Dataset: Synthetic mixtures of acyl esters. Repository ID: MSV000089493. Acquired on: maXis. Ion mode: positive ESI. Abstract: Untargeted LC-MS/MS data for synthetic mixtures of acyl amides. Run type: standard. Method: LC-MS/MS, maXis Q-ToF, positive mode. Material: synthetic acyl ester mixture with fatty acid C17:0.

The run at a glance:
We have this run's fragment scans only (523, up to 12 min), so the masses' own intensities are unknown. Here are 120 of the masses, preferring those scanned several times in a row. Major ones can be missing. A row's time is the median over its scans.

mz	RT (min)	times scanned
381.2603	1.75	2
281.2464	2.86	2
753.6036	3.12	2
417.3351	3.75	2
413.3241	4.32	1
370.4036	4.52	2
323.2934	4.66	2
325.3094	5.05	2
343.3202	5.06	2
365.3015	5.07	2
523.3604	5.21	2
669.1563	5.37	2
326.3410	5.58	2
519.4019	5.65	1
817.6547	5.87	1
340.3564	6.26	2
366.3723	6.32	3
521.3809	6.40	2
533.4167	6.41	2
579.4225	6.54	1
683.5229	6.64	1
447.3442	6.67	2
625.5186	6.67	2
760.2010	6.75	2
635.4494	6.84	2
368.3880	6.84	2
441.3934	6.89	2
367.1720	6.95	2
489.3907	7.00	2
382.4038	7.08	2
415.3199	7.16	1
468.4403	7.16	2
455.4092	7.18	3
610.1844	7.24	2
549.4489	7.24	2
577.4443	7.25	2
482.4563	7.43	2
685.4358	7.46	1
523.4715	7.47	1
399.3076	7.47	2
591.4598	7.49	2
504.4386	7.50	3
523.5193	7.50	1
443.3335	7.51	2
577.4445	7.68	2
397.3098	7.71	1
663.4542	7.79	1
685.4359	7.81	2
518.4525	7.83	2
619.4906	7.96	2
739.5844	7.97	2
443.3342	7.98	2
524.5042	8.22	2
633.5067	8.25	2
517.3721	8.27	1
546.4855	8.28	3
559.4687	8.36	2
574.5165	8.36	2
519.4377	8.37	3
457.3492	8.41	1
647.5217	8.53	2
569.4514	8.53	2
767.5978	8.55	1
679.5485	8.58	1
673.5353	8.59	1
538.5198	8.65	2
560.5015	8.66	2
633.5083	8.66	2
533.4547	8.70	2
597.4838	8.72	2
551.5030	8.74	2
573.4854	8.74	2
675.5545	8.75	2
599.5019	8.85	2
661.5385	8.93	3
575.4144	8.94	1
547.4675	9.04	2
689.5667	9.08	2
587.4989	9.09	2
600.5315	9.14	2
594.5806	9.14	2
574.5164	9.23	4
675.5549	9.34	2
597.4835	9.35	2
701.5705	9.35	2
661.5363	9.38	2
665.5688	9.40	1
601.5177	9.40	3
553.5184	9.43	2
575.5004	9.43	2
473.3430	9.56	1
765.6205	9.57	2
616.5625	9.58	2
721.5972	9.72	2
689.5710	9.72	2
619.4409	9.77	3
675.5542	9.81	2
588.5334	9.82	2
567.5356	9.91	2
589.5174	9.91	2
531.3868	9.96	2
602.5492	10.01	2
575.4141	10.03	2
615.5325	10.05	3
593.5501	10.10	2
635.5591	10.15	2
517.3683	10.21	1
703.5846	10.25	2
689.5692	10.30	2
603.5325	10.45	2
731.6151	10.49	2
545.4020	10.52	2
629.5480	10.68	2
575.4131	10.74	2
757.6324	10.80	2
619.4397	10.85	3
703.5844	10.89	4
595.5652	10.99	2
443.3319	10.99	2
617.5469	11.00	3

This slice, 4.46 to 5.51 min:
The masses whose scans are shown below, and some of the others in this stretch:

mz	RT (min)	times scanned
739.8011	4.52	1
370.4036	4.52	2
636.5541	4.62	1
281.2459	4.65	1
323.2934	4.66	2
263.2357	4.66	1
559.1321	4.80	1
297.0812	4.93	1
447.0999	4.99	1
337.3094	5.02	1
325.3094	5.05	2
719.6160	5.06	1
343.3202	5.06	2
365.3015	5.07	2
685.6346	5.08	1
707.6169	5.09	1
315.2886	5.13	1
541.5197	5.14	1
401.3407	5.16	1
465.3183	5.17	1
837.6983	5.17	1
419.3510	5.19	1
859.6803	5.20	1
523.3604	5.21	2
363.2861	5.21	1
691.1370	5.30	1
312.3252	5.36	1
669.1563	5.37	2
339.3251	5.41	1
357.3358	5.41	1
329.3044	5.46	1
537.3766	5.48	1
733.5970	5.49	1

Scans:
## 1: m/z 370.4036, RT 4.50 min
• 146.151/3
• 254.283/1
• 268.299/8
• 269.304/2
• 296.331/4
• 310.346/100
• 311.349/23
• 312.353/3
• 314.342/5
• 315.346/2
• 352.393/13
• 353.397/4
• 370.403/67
Ion C24H52NO+, likely [M+H]+ of C24H51NO; structure open. Estimated probability 0.87. Class: Organonitrogen compounds.
Ranked candidates for C24H51NO [M+H]+:
0.36 N,N-dibutylhexadecan-1-amine oxide, CCCCCCCCCCCCCCCC[N+]([O-])(CCCC)CCCC
0.03 4-(didecylamino)butan-2-ol, CCCCCCCCCCN(CCCCCCCCCC)CCC(C)O
0.61 something else
Peaks:
268.299 C18H38N+ (loss of C6H14O)
310.346 C21H44N+ (loss of C3H8O)
314.342 C20H44NO+ (loss of C4H8)
352.393 C24H50N+ (loss of H2O)
370.403 C24H52NO+ (precursor)

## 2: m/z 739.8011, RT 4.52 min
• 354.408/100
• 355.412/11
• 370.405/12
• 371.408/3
Ion C48H103N2O2+, likely [2M+H]+ of C24H51NO; structure open. Another ion of the same compound would help confirm this. Estimated probability 0.76.
Peaks:
354.408 C24H52N+
370.405 C24H52NO+

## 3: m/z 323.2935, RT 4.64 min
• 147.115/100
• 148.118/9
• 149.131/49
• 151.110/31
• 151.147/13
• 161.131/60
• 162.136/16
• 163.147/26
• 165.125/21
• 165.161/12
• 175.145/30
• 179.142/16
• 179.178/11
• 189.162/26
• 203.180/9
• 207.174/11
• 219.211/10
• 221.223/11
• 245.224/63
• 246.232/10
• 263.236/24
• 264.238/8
Tentatively the lipid FA 18:2 ester of isopropanol (C21H38O2, [M+H]+). Estimated probability 0.63.
Peaks:
147.115 C11H15+
149.131 C11H17+ (loss of C10H22O2)
151.110 C10H15O+ (loss of C11H24O)
151.147 C11H19+ (loss of C10H20O2)
161.131 C12H17+
163.147 C12H19+ (loss of C9H20O2)
165.125 C11H17O+ (loss of C10H22O)
165.161 C12H21+ (loss of C9H18O2)
175.145 C13H19+
179.142 C12H19O+ (loss of C9H20O)
179.178 C13H23+ (loss of C8H16O2)
207.174 C14H23O+ (loss of C7H16O)
219.211 C16H27+ (loss of C5H12O2)
221.223 C16H29+ (loss of C5H10O2)
245.224 C18H29+
263.236 C18H31O+ (loss of C3H8O)

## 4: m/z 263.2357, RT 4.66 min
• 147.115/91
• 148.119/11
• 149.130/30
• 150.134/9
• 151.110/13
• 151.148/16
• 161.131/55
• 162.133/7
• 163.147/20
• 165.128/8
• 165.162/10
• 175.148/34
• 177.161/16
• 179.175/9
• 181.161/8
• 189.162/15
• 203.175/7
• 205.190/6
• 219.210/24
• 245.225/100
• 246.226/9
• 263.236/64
Ion formula C18H31O+; adduct and structure open. Estimated probability 1.00.
Peaks:
147.115 C11H15+ (loss of C7H16O)
149.130 C11H17+ (loss of C7H14O)
151.110 C10H15O+ (loss of C8H16)
151.148 C11H19+ (loss of C7H12O)
161.131 C12H17+ (loss of C6H14O)
163.147 C12H19+ (loss of C6H12O)
165.128 C11H17O+ (loss of C7H14)
165.162 C12H21+ (loss of C6H10O)
175.148 C13H19+ (loss of C5H12O)
177.161 C13H21+ (loss of C5H10O)
189.162 C14H21+ (loss of C4H10O)
219.210 C16H27+ (loss of C2H4O)
245.225 C18H29+ (loss of H2O)
263.236 C18H31O+ (precursor)

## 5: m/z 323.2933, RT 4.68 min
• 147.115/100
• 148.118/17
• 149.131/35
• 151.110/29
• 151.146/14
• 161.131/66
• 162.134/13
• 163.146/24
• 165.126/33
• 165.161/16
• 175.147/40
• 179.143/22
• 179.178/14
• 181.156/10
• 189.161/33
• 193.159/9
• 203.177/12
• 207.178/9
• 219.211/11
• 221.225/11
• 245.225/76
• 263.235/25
Tentatively the lipid FA 18:2 ester of isopropanol (C21H38O2, [M+H]+). Estimated probability 0.63.
Peaks:
147.115 C11H15+
149.131 C11H17+ (loss of C10H22O2)
151.110 C10H15O+ (loss of C11H24O)
151.146 C11H19+ (loss of C10H20O2)
161.131 C12H17+
163.146 C12H19+ (loss of C9H20O2)
165.126 C11H17O+ (loss of C10H22O)
165.161 C12H21+ (loss of C9H18O2)
175.147 C13H19+
179.143 C12H19O+ (loss of C9H20O)
179.178 C13H23+ (loss of C8H16O2)
181.156 C12H21O+ (loss of C9H18O)
193.159 C13H21O+ (loss of C8H18O)
219.211 C16H27+ (loss of C5H12O2)
221.225 C16H29+ (loss of C5H10O2)
245.225 C18H29+
263.235 C18H31O+ (loss of C3H8O)

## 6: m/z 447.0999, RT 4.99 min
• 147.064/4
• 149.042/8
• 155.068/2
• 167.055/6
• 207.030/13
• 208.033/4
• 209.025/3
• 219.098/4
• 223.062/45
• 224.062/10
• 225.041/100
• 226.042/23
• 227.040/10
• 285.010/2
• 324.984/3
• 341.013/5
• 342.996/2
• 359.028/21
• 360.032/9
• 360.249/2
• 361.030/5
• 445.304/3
Reads as siloxane background ion. Estimated probability 0.95.

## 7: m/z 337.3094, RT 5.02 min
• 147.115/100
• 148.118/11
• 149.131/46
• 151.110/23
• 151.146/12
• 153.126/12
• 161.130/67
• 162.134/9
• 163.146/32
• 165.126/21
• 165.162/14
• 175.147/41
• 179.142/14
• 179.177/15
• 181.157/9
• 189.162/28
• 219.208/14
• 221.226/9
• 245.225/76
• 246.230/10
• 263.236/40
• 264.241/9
Ion C22H41O2+, likely [M+H]+ of C22H40O2; structure open. Estimated probability 0.97. Class: Fatty Acyls.
Peaks:
147.115 C11H15+
149.131 C11H17+ (loss of C11H24O2)
151.110 C10H15O+ (loss of C12H26O)
151.146 C11H19+ (loss of C11H22O2)
153.126 C10H17O+ (loss of C12H24O)
161.130 C12H17+
163.146 C12H19+ (loss of C10H22O2)
165.126 C11H17O+ (loss of C11H24O)
165.162 C12H21+ (loss of C10H20O2)
175.147 C13H19+
179.142 C12H19O+ (loss of C10H22O)
179.177 C13H23+ (loss of C9H18O2)
181.157 C12H21O+ (loss of C10H20O)
219.208 C16H27+ (loss of C6H14O2)
221.226 C16H29+ (loss of C6H12O2)
263.236 C18H31O+ (loss of C4H10O)

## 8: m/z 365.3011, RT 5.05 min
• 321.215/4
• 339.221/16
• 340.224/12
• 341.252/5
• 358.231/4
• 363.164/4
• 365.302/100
Ion formula C21H42NaO3+; adduct and structure open. Another ion of the same compound would help confirm this.

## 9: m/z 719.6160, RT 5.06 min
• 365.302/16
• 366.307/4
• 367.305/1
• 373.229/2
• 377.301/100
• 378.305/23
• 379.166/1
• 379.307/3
Candidate ion formulas, none certain: C40H83N2O8+, score 0.12. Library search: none.

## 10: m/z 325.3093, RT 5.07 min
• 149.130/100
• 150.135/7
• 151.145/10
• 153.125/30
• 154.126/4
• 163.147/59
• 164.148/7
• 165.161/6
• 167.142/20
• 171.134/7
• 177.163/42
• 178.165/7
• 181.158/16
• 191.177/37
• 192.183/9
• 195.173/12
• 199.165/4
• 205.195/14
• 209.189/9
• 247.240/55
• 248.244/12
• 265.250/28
Ion C21H41O2+, likely [M+H]+ of C21H40O2; structure open. Estimated probability 0.91. Class: Fatty Acyls.
Peaks:
149.130 C11H17+
153.125 C10H17O+ (loss of C11H24O)
163.147 C12H19+
165.161 C12H21+ (loss of C9H20O2)
167.142 C11H19O+ (loss of C10H22O)
177.163 C13H21+
181.158 C12H21O+ (loss of C9H20O)
195.173 C13H23O+ (loss of C8H18O)
209.189 C14H25O+ (loss of C7H16O)
247.240 C18H31+
265.250 C18H33O+ (loss of C3H8O)

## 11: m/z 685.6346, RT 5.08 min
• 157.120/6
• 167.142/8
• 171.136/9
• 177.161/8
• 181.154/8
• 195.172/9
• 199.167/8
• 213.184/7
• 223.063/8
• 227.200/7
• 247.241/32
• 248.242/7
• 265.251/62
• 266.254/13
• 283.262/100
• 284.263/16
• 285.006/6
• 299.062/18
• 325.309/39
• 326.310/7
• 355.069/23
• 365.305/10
Ion formula C42H85O6+; adduct and structure open. Estimated probability 0.91. Class: Fatty Acyls.
Peaks:
157.120 C9H17O2+
167.142 C11H19O+
171.136 C10H19O2+
177.161 C13H21+
195.172 C13H23O+
199.167 C12H23O2+
213.184 C13H25O2+
227.200 C14H27O2+
247.241 C18H31+
265.251 C18H33O+
283.262 C18H35O2+
325.309 C21H41O2+
365.305 C23H41O3+

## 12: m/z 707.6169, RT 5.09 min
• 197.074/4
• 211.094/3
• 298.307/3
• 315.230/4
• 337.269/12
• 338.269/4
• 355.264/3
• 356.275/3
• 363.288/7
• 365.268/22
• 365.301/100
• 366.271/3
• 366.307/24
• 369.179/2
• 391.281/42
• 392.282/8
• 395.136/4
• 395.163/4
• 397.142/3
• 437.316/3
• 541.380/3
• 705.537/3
Best ion formula, uncertain: C42H84NaO6+. This scan alone may not settle the call. Estimated probability 0.84.
Peaks:
363.288 C23H39O3+

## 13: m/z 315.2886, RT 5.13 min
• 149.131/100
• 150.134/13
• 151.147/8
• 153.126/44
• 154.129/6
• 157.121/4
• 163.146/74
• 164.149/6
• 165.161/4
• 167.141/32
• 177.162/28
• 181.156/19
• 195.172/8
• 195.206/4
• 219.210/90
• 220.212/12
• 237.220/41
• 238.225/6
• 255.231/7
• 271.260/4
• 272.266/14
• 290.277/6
Ion C19H39O3+, likely [M+H]+ of C19H38O3; structure open. Estimated probability 0.91. Class: Fatty Acyls.
Peaks:
149.131 C11H17+
151.147 C11H19+
153.126 C10H17O+
157.121 C9H17O2+ (loss of C10H22O)
163.146 C12H19+
167.141 C11H19O+
219.210 C16H27+
237.220 C16H29O+
255.231 C16H31O2+ (loss of C3H8O)

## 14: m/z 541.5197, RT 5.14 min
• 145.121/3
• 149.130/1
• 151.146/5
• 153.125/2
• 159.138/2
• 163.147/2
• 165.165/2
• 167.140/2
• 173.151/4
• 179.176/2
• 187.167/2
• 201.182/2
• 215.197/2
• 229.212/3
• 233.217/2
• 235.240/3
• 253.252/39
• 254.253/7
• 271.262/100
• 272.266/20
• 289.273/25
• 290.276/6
Best ion formula, uncertain: C34H69O4+. Estimated probability 0.80.
Peaks:
151.146 C11H19+
253.252 C17H33O+
271.262 C17H35O2+
289.273 C17H37O3+

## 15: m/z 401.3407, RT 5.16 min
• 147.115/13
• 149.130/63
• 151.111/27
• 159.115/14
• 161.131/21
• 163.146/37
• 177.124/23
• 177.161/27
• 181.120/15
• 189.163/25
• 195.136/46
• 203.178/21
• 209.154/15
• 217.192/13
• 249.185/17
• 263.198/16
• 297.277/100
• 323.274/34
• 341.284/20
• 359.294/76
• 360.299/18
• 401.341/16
Best ion formula, uncertain: C27H45O2+. Another ion of the same compound would help confirm this. Estimated probability 0.81.
Peaks:
147.115 C11H15+
149.130 C11H17+
151.111 C10H15O+
159.115 C12H15+
161.131 C12H17+
163.146 C12H19+
177.124 C12H17O+
177.161 C13H21+
181.120 C11H17O2+
189.163 C14H21+
195.136 C12H19O2+
203.178 C15H23+ (loss of C12H22O2)
209.154 C13H21O2+ (loss of C14H24)
217.192 C16H25+ (loss of C11H20O2)
249.185 C16H25O2+ (loss of C11H20)
263.198 C17H27O2+ (loss of C10H18)
297.277 C19H37O2+ (loss of C8H8)
341.284 C24H37O+ (loss of C3H8O)
359.294 C24H39O2+ (loss of C3H6)
401.341 C27H45O2+ (precursor)

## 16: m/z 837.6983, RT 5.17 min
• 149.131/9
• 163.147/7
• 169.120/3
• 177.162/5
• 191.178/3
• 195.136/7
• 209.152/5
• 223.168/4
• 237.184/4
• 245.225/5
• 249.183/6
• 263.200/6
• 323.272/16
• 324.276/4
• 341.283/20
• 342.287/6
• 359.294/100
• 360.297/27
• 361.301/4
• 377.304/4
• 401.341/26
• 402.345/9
Best ion formula, uncertain: C54H93O6+. Estimated probability 0.51.
Peaks:
149.131 C11H17+
163.147 C12H19+
177.162 C13H21+
195.136 C12H19O2+
209.152 C13H21O2+
245.225 C18H29+
249.183 C16H25O2+
263.200 C17H27O2+
323.272 C24H35+
341.283 C24H37O+
359.294 C24H39O2+
401.341 C27H45O2+

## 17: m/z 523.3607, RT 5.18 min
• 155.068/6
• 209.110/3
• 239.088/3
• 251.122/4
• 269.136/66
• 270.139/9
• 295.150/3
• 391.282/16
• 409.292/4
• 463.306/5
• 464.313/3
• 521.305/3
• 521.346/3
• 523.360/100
Candidate ion formulas, none certain: C30H51O7+, score 0.47. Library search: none.

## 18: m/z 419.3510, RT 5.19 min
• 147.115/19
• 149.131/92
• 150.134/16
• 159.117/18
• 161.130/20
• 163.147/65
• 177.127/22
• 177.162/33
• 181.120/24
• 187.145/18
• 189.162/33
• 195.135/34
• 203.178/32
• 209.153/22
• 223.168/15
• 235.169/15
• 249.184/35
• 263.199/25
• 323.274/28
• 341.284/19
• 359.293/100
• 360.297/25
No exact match. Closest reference: Lithocholic acid, CC(CCC(=O)O)C1CCC2C3CCC4CC(O)CCC4(C)C3CCC12C ([M+H]+ 377.3050), shifted by +42.0470 (+C3H6). That gives C27H46O3 ([M+H]+). The scaffold is a hypothesis.
Peaks:
147.115 C11H15+
149.131 C11H17+
159.117 C12H15+
161.130 C12H17+
163.147 C12H19+
177.127 C12H17O+
177.162 C13H21+
181.120 C11H17O2+
187.145 C14H19+
189.162 C14H21+
195.135 C12H19O2+
203.178 C15H23+
209.153 C13H21O2+
223.168 C14H23O2+ (loss of C13H24O)
235.169 C15H23O2+ (loss of C12H24O)
249.184 C16H25O2+ (loss of C11H22O)
263.199 C17H27O2+ (loss of C10H20O)
341.284 C24H37O+
359.293 C24H39O2+ (loss of C3H8O)

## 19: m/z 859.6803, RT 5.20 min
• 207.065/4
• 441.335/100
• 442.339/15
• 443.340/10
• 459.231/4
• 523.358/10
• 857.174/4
Appears at about the same time as scan 18, and the two masses fit one molecule, C27H46O3, as [M+H]+ there and [2M+Na]+ here. That would make the ion C54H92NaO6+.

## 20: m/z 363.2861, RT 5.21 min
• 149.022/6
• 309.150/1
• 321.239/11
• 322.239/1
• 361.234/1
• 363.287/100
Ion C21H40NaO3+, likely [M+Na]+ of C21H40O3; structure open. Estimated probability 0.95. Class: Fatty Acyls.
Peaks:
321.239 C18H34NaO3+ (loss of C3H6)
363.287 C21H40NaO3+ (precursor)

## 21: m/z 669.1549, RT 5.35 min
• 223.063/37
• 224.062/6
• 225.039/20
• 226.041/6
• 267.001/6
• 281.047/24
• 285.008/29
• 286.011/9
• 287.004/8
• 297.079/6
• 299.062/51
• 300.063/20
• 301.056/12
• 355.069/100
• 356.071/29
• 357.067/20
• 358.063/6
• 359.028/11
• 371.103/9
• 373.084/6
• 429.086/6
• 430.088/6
Reads as siloxane background ion. Estimated probability 0.95.

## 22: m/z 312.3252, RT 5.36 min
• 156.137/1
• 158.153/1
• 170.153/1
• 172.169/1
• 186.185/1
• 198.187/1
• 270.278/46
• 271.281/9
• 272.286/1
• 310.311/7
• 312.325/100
Ion C20H42NO+, likely [M+H]+ of C20H41NO; structure open. Estimated probability 0.77. Class: Fatty Acyls.
Ranked candidates for C20H41NO [M+H]+:
0.27 N-propan-2-ylheptadecanamide, CCCCCCCCCCCCCCCCC(=O)NC(C)C
0.04 N-propylheptadecanamide, CCCCCCCCCCCCCCCCC(=O)NCCC
0.69 something else
Peaks:
270.278 C17H36NO+ (loss of C3H6)
312.325 C20H42NO+ (precursor)

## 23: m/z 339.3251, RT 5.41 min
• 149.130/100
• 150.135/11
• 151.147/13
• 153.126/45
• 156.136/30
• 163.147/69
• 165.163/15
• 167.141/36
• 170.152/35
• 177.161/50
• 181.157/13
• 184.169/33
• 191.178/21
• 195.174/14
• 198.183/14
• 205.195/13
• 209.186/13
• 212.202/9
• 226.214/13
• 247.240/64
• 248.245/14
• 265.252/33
Ion C22H43O2+, likely [M+H]+ of C22H42O2; structure open. Estimated probability 0.94. Class: Fatty Acyls.
Peaks:
149.130 C11H17+
151.147 C11H19+ (loss of C11H24O2)
153.126 C10H17O+ (loss of C12H26O)
163.147 C12H19+
165.163 C12H21+ (loss of C10H22O2)
167.141 C11H19O+ (loss of C11H24O)
177.161 C13H21+
181.157 C12H21O+ (loss of C10H22O)
195.174 C13H23O+ (loss of C9H20O)
209.186 C14H25O+ (loss of C8H18O)
265.252 C18H33O+ (loss of C4H10O)

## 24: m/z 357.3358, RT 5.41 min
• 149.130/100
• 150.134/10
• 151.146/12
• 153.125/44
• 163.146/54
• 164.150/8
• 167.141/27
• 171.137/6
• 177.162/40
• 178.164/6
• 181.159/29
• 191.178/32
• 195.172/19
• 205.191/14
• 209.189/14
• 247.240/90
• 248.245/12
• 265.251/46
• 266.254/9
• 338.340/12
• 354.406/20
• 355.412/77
Ion C22H45O3+, likely [M+H]+ of C22H44O3; structure open. Estimated probability 0.97. Class: Fatty Acyls.
Peaks:
149.130 C11H17+
151.146 C11H19+
153.125 C10H17O+
163.146 C12H19+
167.141 C11H19O+
171.137 C10H19O2+ (loss of C12H26O)
177.162 C13H21+
181.159 C12H21O+
191.178 C14H23+
195.172 C13H23O+

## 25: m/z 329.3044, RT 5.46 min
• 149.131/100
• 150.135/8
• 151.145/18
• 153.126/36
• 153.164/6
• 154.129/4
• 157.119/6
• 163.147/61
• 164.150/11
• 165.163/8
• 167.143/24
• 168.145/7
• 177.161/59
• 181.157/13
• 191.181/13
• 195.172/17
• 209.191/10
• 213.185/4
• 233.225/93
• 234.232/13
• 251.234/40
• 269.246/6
Ion C20H41O3+, likely [M+H]+ of C20H40O3; structure open. Estimated probability 0.99. Class: Fatty Acyls.
Peaks:
149.131 C11H17+
153.126 C10H17O+
163.147 C12H19+
165.163 C12H21+
167.143 C11H19O+
177.161 C13H21+
233.225 C17H29+
251.234 C17H31O+
269.246 C17H33O2+ (loss of C3H8O)

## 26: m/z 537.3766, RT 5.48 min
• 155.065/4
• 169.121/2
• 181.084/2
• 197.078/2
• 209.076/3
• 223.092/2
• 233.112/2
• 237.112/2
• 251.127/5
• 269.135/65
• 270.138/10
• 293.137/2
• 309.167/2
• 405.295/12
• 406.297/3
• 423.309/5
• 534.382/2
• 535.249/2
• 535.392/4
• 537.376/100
Ion C29H54NaO7+, likely [M+Na]+ of C29H54O7; structure open. Estimated probability 0.95.
Peaks:
209.076 C9H14NaO4+
251.127 C14H19O4+
405.295 C23H42NaO4+ (loss of C6H12O3)
423.309 C25H43O5+
537.376 C29H54NaO7+ (precursor)

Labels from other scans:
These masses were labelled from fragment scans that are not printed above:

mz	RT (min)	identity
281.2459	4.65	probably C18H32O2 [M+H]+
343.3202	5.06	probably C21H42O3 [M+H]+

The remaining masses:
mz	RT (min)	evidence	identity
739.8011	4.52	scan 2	probably C24H51NO [2M+H]+
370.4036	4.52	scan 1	probably C24H51NO [M+H]+
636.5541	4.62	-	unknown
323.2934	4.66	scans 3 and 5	tentatively FA 18:2 ester of isopropanol, C21H38O2 [M+H]+
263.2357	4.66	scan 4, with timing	probably [M+H-H2O]+ of the molecule that gives 281.2459 (C18H32O2)
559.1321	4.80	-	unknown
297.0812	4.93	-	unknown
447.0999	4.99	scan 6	probably a siloxane background ion
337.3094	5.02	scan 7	probably C22H40O2 [M+H]+
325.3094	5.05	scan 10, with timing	probably [M+H-H2O]+ of the molecule that gives 343.3202 (C21H42O3)
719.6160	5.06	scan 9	unknown
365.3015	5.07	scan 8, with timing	probably [M+Na]+ of the molecule that gives 343.3202 (C21H42O3)
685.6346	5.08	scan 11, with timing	probably [2M+H]+ of the molecule that gives 343.3202 (C21H42O3)
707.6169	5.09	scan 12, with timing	probably [2M+Na]+ of the molecule that gives 343.3202 (C21H42O3)
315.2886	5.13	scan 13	probably C19H38O3 [M+H]+
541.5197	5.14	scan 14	tentatively C34H69O4+
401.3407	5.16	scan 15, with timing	probably [M+H-H2O]+ of the molecule that gives 419.3510 (C27H46O3)
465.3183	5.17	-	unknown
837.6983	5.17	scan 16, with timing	probably [2M+H]+ of the molecule that gives 419.3510 (C27H46O3)
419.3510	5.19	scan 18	probably C27H46O3 [M+H]+
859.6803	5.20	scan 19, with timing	probably [2M+Na]+ of the molecule that gives 419.3510 (C27H46O3)
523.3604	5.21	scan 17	unknown
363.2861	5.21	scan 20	probably C21H40O3 [M+Na]+
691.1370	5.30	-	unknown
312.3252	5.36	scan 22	probably C20H41NO [M+H]+
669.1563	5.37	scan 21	probably a siloxane background ion
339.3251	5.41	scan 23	probably C22H42O2 [M+H]+
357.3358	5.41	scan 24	probably C22H44O3 [M+H]+
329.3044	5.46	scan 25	probably C20H40O3 [M+H]+
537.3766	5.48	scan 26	probably C29H54O7 [M+Na]+
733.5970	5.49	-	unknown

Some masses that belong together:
- At 4.65 min, 2 masses probably come from one molecule, C18H32O2: 281.2459 [M+H]+ and 263.2357 [M+H-H2O]+.
- At 5.06 min, 5 masses probably come from one molecule, C21H42O3: 343.3202 [M+H]+, 365.3015 [M+Na]+, 325.3094 [M+H-H2O]+, 685.6346 [2M+H]+ and 707.6169 [2M+Na]+.
- At 5.19 min, 4 masses probably come from one molecule, C27H46O3: 419.3510 [M+H]+, 401.3407 [M+H-H2O]+, 837.6983 [2M+H]+ and 859.6803 [2M+Na]+.